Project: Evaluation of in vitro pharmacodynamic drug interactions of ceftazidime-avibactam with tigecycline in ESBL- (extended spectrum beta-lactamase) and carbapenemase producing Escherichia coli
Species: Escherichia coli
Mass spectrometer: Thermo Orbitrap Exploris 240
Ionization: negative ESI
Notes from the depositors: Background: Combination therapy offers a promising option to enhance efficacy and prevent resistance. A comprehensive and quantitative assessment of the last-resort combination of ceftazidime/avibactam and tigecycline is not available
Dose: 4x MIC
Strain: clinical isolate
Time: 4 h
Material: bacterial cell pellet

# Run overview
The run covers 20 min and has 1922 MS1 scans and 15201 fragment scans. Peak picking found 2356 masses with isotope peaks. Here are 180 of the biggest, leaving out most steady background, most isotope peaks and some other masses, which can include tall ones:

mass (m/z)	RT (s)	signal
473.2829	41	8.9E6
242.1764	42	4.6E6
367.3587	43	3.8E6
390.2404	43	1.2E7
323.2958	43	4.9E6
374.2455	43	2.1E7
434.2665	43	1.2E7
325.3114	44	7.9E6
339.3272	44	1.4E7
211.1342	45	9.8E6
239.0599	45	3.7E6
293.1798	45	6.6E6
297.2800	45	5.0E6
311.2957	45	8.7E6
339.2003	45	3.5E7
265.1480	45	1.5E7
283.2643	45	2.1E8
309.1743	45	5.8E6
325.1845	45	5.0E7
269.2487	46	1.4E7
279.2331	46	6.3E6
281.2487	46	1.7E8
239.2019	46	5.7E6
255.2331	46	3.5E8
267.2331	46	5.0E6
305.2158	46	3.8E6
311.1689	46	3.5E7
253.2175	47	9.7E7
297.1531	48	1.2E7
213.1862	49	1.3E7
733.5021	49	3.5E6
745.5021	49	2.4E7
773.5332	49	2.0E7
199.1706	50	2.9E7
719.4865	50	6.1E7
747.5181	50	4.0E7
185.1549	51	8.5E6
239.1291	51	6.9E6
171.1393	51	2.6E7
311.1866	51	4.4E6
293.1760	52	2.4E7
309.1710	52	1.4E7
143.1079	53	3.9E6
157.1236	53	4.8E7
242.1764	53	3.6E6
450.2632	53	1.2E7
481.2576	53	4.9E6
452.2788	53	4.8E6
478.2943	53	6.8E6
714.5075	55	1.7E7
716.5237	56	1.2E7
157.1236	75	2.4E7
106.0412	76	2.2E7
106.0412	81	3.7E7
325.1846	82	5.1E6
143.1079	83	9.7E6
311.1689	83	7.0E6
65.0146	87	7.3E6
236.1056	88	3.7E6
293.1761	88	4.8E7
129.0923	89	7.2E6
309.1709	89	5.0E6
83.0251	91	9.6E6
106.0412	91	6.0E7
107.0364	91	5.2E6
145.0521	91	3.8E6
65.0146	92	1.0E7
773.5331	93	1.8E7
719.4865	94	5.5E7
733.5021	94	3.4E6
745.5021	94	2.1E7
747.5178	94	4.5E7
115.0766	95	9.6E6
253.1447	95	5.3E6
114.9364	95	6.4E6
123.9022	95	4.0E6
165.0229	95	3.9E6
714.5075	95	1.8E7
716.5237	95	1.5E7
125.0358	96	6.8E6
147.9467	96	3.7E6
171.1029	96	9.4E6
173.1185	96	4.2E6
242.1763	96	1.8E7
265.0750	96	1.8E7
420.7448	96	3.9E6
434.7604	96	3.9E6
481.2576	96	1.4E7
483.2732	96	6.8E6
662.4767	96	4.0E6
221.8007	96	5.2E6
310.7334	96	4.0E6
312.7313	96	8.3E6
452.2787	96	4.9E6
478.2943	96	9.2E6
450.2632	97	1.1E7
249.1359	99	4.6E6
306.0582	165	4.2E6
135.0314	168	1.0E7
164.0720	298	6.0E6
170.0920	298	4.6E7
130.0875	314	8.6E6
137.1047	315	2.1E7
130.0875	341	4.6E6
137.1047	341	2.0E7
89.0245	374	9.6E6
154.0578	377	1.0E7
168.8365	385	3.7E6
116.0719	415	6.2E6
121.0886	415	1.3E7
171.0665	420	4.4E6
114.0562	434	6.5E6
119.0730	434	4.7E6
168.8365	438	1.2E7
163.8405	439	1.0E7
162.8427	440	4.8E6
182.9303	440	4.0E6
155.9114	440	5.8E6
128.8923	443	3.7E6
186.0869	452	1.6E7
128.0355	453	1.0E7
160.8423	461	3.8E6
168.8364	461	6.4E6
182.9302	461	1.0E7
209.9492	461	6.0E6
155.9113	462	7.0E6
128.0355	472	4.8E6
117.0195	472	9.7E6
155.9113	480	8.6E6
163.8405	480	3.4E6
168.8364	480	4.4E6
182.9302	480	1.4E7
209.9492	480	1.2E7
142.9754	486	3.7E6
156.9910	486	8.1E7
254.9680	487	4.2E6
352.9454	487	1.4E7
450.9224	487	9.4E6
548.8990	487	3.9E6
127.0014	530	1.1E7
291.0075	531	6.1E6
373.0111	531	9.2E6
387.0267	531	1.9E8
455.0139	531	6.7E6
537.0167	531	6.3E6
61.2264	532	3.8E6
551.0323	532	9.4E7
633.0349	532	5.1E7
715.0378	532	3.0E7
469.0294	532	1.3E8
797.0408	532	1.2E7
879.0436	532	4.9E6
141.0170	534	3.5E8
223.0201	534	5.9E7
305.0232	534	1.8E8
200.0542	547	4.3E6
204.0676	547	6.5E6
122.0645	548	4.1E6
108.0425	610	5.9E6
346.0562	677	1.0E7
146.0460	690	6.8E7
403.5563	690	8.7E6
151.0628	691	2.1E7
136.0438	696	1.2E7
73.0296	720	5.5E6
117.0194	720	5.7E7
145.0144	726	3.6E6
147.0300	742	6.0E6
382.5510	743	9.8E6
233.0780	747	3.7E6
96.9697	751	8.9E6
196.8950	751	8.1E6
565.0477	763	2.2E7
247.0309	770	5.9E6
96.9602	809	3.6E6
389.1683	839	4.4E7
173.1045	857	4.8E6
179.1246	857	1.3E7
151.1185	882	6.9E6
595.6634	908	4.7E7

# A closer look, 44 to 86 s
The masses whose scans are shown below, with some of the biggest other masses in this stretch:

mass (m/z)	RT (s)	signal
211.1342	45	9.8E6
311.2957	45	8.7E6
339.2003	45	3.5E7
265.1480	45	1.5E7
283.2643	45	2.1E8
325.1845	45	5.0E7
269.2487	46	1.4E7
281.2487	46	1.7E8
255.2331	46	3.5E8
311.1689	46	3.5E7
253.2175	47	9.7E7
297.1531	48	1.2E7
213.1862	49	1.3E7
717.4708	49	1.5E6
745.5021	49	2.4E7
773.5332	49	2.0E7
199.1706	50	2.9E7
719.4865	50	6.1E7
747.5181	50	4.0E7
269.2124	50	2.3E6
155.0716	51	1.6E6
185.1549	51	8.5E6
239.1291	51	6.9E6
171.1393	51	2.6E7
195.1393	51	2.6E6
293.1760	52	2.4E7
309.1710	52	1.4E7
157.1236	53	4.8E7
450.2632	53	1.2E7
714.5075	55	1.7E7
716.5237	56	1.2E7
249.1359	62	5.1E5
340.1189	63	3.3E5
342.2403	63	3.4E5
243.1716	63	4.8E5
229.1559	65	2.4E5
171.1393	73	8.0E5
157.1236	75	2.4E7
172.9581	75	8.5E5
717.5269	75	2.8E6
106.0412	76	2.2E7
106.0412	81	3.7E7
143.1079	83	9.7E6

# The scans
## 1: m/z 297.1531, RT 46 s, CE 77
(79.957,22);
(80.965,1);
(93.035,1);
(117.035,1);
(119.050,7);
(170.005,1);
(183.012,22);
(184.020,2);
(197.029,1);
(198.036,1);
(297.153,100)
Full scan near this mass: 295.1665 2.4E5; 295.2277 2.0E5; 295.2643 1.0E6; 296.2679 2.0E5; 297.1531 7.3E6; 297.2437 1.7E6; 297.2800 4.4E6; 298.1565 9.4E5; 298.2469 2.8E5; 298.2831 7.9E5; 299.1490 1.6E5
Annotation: Ion formula C16H25O3S-; adduct and structure open. Estimated probability 1.00. Likely class: Benzene and substituted derivatives. May be an in-source fragment.
Peak formulas, by exact mass:
297.153 = C16H25O3S- precursor
184.020 = C8H8O3S-•
183.012 = C8H7O3S-
119.050 = C8H7O-
93.035 = C6H5O-

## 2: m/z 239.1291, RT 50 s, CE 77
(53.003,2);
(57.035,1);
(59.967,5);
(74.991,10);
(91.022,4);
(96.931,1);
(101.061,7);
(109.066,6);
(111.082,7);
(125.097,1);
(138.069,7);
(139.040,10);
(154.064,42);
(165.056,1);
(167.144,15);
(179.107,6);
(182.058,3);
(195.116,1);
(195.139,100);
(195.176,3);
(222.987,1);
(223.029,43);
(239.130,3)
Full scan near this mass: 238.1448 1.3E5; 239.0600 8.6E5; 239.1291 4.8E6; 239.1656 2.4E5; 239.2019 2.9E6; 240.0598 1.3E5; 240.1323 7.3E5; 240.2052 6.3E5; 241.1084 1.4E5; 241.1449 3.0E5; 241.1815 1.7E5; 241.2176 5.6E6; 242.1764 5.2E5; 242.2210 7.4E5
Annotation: C13H19O4-; most likely C13H20O4 as [M-H]-. No structure assigned. Estimated probability 0.95.
Peak formulas, by exact mass:
239.130 = C13H19O4- precursor
195.139 = C12H19O2- (loss of CO2)
179.107 = C11H15O2- (loss of C2H4O2)
167.144 = C11H19O- (loss of C2O3)
154.064 = C8H10O3-•
139.040 = C7H7O3-
111.082 = C7H11O-
109.066 = C7H9O-
101.061 = C5H9O2-
Ranked candidates for C13H20O4 [M-H]-:
CC(C)CC(=O)C1=C(O)C(CC(C)C)OC1=O 0.07
CC(C)(C)C(=O)C1(O)OC(=O)C=C1C(C)(C)C (in silico) 0.07
something else 0.86

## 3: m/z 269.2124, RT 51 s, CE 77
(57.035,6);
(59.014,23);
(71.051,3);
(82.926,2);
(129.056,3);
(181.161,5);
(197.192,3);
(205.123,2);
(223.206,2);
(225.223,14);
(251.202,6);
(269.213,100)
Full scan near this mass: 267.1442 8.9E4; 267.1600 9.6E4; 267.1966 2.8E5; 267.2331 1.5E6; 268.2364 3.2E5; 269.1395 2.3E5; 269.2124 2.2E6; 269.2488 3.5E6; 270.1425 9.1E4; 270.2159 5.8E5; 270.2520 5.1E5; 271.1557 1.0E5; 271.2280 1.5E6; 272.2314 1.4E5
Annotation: Ion formula C16H29O3-; adduct and structure open. Estimated probability 1.00. Likely class: Fatty Acyls. May be an in-source fragment.
Peak formulas, by exact mass:
269.213 = C16H29O3- precursor
251.202 = C16H27O2- (loss of H2O)
225.223 = C15H29O- (loss of CO2)
223.206 = C15H27O- (loss of CH2O2)
197.192 = C13H25O- (loss of C3H4O2)
181.161 = C12H21O- (loss of C4H8O2)
129.056 = C6H9O3-
71.051 = C4H7O-
59.014 = C2H3O2-
57.035 = C3H5O-

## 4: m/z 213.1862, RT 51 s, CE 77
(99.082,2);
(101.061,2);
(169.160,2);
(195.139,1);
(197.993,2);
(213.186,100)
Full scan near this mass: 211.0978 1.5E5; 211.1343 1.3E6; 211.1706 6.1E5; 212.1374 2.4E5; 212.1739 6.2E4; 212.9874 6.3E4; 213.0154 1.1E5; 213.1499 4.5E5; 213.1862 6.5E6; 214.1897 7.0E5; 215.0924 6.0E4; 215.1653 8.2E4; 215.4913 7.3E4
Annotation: C13H25O2-; most likely C13H26O2 as [M-H]-. No structure assigned. Estimated probability 0.96. Likely class: Fatty Acyls.
Peak formulas, by exact mass:
213.186 = C13H25O2- precursor
169.160 = C11H21O- (loss of C2H4O)
101.061 = C5H9O2-
99.082 = C6H11O-

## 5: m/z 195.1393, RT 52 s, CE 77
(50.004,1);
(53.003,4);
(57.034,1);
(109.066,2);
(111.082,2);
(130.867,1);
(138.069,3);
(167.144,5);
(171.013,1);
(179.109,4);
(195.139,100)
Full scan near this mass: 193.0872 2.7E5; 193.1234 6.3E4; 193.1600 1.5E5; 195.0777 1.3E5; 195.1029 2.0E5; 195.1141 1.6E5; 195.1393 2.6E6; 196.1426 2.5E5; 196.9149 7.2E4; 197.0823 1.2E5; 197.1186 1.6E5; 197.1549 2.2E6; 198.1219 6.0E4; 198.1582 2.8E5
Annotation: C12H19O2-; most likely C12H20O2 as [M-H]-. No structure assigned. Estimated probability 0.97.
Peak formulas, by exact mass:
195.139 = C12H19O2- precursor
179.109 = C11H15O2- (loss of CH4)
167.144 = C11H19O- (loss of CO)
138.069 = C8H10O2-•
111.082 = C7H11O- (loss of C5H8O)
109.066 = C7H9O- (loss of C5H10O)
57.034 = C3H5O-
53.003 = C3HO-

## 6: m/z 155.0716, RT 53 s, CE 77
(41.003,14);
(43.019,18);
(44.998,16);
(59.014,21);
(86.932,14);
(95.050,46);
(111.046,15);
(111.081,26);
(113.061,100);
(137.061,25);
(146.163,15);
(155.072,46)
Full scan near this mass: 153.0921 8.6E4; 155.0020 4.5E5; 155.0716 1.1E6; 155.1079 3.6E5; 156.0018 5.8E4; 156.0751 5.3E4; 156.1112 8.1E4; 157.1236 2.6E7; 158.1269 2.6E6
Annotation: Ion formula C8H11O3-; adduct and structure open. Estimated probability 1.00.
Peak formulas, by exact mass:
155.072 = C8H11O3- precursor
137.061 = C8H9O2- (loss of H2O)
113.061 = C6H9O2- (loss of C2H2O)
111.081 = C7H11O- (loss of CO2)
111.046 = C6H7O2- (loss of C2H4O)
95.050 = C6H7O- (loss of C2H4O2)
59.014 = C2H3O2- (loss of C6H8O)
44.998 = CHO2-
43.019 = C2H3O-
41.003 = C2HO-

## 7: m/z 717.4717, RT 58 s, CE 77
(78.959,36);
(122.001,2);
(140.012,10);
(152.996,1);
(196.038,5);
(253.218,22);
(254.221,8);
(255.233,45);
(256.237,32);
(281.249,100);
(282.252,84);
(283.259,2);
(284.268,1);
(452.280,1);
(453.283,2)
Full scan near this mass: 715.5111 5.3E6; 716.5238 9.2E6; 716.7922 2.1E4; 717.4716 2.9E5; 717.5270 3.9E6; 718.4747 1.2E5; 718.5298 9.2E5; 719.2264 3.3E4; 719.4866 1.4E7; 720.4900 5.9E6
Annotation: C38H70O10P-; most likely C38H71O10P as [M-H]-. No structure assigned. Estimated probability 0.95. Likely class: Glycerophospholipids.
Peak formulas, by exact mass:
281.249 = C18H33O2-
255.233 = C16H31O2-
253.218 = C16H29O2-
140.012 = C6H4O4-•
78.959 = O3P-

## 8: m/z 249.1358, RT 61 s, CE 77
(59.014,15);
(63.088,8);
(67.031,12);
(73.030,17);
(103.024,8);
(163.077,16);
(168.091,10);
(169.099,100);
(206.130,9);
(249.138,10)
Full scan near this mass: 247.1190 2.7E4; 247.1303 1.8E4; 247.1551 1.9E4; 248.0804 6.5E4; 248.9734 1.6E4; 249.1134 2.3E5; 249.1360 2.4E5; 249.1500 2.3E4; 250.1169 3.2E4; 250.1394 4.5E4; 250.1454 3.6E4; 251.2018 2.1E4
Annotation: Ion formula C12H17N4O2-; adduct and structure open. Estimated probability 0.99.
Peak formulas, by exact mass:
249.138 = C12H17N4O2- precursor
206.130 = C11H16N3O- (loss of HNCO)
169.099 = C8H13N2O2- (loss of C4H4N2)
163.077 = C10H11O2- (loss of C2H6N4)
73.030 = C3H5O2-
67.031 = C3H3N2-
59.014 = C2H3O2-

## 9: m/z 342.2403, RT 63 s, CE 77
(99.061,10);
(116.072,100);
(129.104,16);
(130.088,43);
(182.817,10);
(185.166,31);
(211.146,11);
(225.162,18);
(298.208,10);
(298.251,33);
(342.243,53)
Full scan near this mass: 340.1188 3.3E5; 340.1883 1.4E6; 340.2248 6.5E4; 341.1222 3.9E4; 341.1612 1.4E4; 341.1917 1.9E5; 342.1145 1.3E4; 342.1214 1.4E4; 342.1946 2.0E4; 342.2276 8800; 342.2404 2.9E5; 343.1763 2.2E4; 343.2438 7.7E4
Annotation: Mass differences fit CO2 to 298.251. Candidate ion formulas, none certain: C17H32N3O4-, score 0.49. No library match.

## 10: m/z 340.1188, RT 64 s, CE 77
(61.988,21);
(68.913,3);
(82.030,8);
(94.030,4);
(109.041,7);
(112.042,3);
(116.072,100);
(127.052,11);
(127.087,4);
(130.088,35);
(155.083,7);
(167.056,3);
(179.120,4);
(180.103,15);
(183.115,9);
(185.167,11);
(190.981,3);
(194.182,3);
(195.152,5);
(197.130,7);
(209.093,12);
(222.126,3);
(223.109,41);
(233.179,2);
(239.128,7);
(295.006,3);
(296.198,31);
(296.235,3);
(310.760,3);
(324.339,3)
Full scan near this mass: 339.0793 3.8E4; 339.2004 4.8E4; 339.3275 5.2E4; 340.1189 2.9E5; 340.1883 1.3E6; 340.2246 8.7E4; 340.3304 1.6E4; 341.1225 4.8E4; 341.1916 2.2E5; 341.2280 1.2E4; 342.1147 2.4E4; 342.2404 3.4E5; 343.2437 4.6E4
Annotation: Candidate ion formulas, none certain: C11H22N3O7S-, score 0.32. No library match. The spectrum may be mixed.

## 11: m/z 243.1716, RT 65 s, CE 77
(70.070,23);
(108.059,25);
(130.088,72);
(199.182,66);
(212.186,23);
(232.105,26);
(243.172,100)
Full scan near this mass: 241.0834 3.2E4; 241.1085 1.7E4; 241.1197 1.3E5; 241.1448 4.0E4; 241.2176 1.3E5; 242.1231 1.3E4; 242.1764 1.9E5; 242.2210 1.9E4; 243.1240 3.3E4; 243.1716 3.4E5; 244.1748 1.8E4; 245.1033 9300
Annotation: Best ion formula, uncertain: C12H23N2O3-. Estimated probability 0.51. Likely class: Carboxylic acids and derivatives.
Peak formulas, by exact mass:
243.172 = C12H23N2O3- precursor
199.182 = C11H23N2O- (loss of CO2)
130.088 = C6H12NO2-
108.059 = C7H8O-•
Ranked candidates for C12H24N2O3 [M-H]-:
H-Leu-Ile-OH, CCC(C)C(NC(=O)C(N)CC(C)C)C(=O)O 0.20
something else 0.80

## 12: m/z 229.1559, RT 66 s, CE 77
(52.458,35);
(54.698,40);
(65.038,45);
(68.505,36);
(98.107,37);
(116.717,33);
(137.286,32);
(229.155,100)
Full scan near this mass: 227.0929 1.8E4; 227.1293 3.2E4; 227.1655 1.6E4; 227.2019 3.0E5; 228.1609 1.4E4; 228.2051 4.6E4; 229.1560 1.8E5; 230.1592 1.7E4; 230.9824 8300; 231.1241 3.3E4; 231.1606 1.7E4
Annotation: Ion formula C11H21N2O3-; adduct and structure open. A better scan would help confirm this. Some main peaks are unassigned, so the spectrum may be mixed.

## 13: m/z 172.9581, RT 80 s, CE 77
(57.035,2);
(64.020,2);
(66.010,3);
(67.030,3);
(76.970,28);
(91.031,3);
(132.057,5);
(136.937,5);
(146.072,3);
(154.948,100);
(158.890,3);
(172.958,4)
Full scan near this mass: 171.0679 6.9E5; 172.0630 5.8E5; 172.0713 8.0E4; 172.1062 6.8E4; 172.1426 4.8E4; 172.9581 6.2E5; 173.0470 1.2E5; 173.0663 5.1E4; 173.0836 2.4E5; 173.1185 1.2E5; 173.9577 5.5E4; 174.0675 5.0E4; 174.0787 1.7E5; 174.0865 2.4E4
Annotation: Best ion formula, uncertain: C2H5O5S2-. A better scan would help confirm this. Estimated probability 0.75.
Peak formulas, by exact mass:
172.958 = C2H5O5S2- precursor
154.948 = C2H3O4S2- (loss of H2O)
136.937 = C2HO3S2- (loss of 2 H2O)
76.970 = CHO2S- (loss of CH4O3S)

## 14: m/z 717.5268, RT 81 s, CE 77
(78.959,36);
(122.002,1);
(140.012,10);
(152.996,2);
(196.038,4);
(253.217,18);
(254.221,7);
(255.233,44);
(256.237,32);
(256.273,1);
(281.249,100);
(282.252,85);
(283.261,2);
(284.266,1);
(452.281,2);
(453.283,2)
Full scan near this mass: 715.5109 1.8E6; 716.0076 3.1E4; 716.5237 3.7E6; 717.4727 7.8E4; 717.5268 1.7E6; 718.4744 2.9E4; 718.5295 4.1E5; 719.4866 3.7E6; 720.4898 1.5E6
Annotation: Likely the lipid PE 34:1 (C39H76NO8P, [M-H]-). What was isolated is the M+1 isotope of that ion. Estimated probability 0.79.

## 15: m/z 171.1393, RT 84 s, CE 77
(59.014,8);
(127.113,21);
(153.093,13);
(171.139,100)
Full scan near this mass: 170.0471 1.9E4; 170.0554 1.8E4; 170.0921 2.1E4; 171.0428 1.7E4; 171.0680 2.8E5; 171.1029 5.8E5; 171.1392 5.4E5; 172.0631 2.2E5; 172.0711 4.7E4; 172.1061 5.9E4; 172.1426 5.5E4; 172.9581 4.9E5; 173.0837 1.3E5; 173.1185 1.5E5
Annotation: C10H19O2-; most likely C10H20O2 as [M-H]-. No structure assigned. Estimated probability 0.89. The spectrum may be mixed.
Peak formulas, by exact mass:
171.139 = C10H19O2- precursor
127.113 = C8H15O- (loss of C2H4O)
59.014 = C2H3O2-

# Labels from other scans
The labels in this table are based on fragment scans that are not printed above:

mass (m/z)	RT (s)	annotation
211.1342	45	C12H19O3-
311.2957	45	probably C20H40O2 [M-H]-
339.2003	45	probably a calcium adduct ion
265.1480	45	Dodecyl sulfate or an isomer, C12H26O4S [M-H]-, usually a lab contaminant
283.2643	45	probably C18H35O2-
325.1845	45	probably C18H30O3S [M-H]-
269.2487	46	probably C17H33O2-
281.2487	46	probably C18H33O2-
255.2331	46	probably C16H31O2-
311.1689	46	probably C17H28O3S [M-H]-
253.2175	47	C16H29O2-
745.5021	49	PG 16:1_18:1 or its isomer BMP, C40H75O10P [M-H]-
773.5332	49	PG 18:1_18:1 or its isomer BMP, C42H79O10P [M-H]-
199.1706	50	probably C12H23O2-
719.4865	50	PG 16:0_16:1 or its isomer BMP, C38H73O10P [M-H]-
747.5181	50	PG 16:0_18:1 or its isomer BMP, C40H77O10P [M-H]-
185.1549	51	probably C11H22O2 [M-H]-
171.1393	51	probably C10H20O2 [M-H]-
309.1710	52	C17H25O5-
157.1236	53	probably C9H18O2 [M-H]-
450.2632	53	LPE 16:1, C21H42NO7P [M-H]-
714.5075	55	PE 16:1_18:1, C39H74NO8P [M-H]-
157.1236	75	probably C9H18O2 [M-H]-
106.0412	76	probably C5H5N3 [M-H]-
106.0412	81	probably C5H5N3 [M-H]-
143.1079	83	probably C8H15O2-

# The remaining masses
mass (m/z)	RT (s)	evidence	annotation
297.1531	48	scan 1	C16H25O3S-
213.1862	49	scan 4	probably C13H26O2 [M-H]-
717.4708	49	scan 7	probably C38H71O10P [M-H]-
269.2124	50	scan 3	C16H29O3-
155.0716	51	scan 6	C8H11O3-
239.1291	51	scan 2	probably C13H20O4 [M-H]-
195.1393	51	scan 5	probably C12H20O2 [M-H]-
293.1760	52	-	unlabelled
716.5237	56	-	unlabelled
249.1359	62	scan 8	C12H17N4O2-
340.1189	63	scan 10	unlabelled
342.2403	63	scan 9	unlabelled
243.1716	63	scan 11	tentatively C12H23N2O3-
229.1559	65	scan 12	probably C11H21N2O3- (the spectrum may be mixed)
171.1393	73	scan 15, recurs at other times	probably C10H20O2 [M-H]- (the spectrum may be mixed) (perhaps background, or a peak's tail)
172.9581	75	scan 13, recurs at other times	tentatively C2H5O5S2- (perhaps background, or a peak's tail)
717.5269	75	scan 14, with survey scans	probably an isotope peak of 716.5237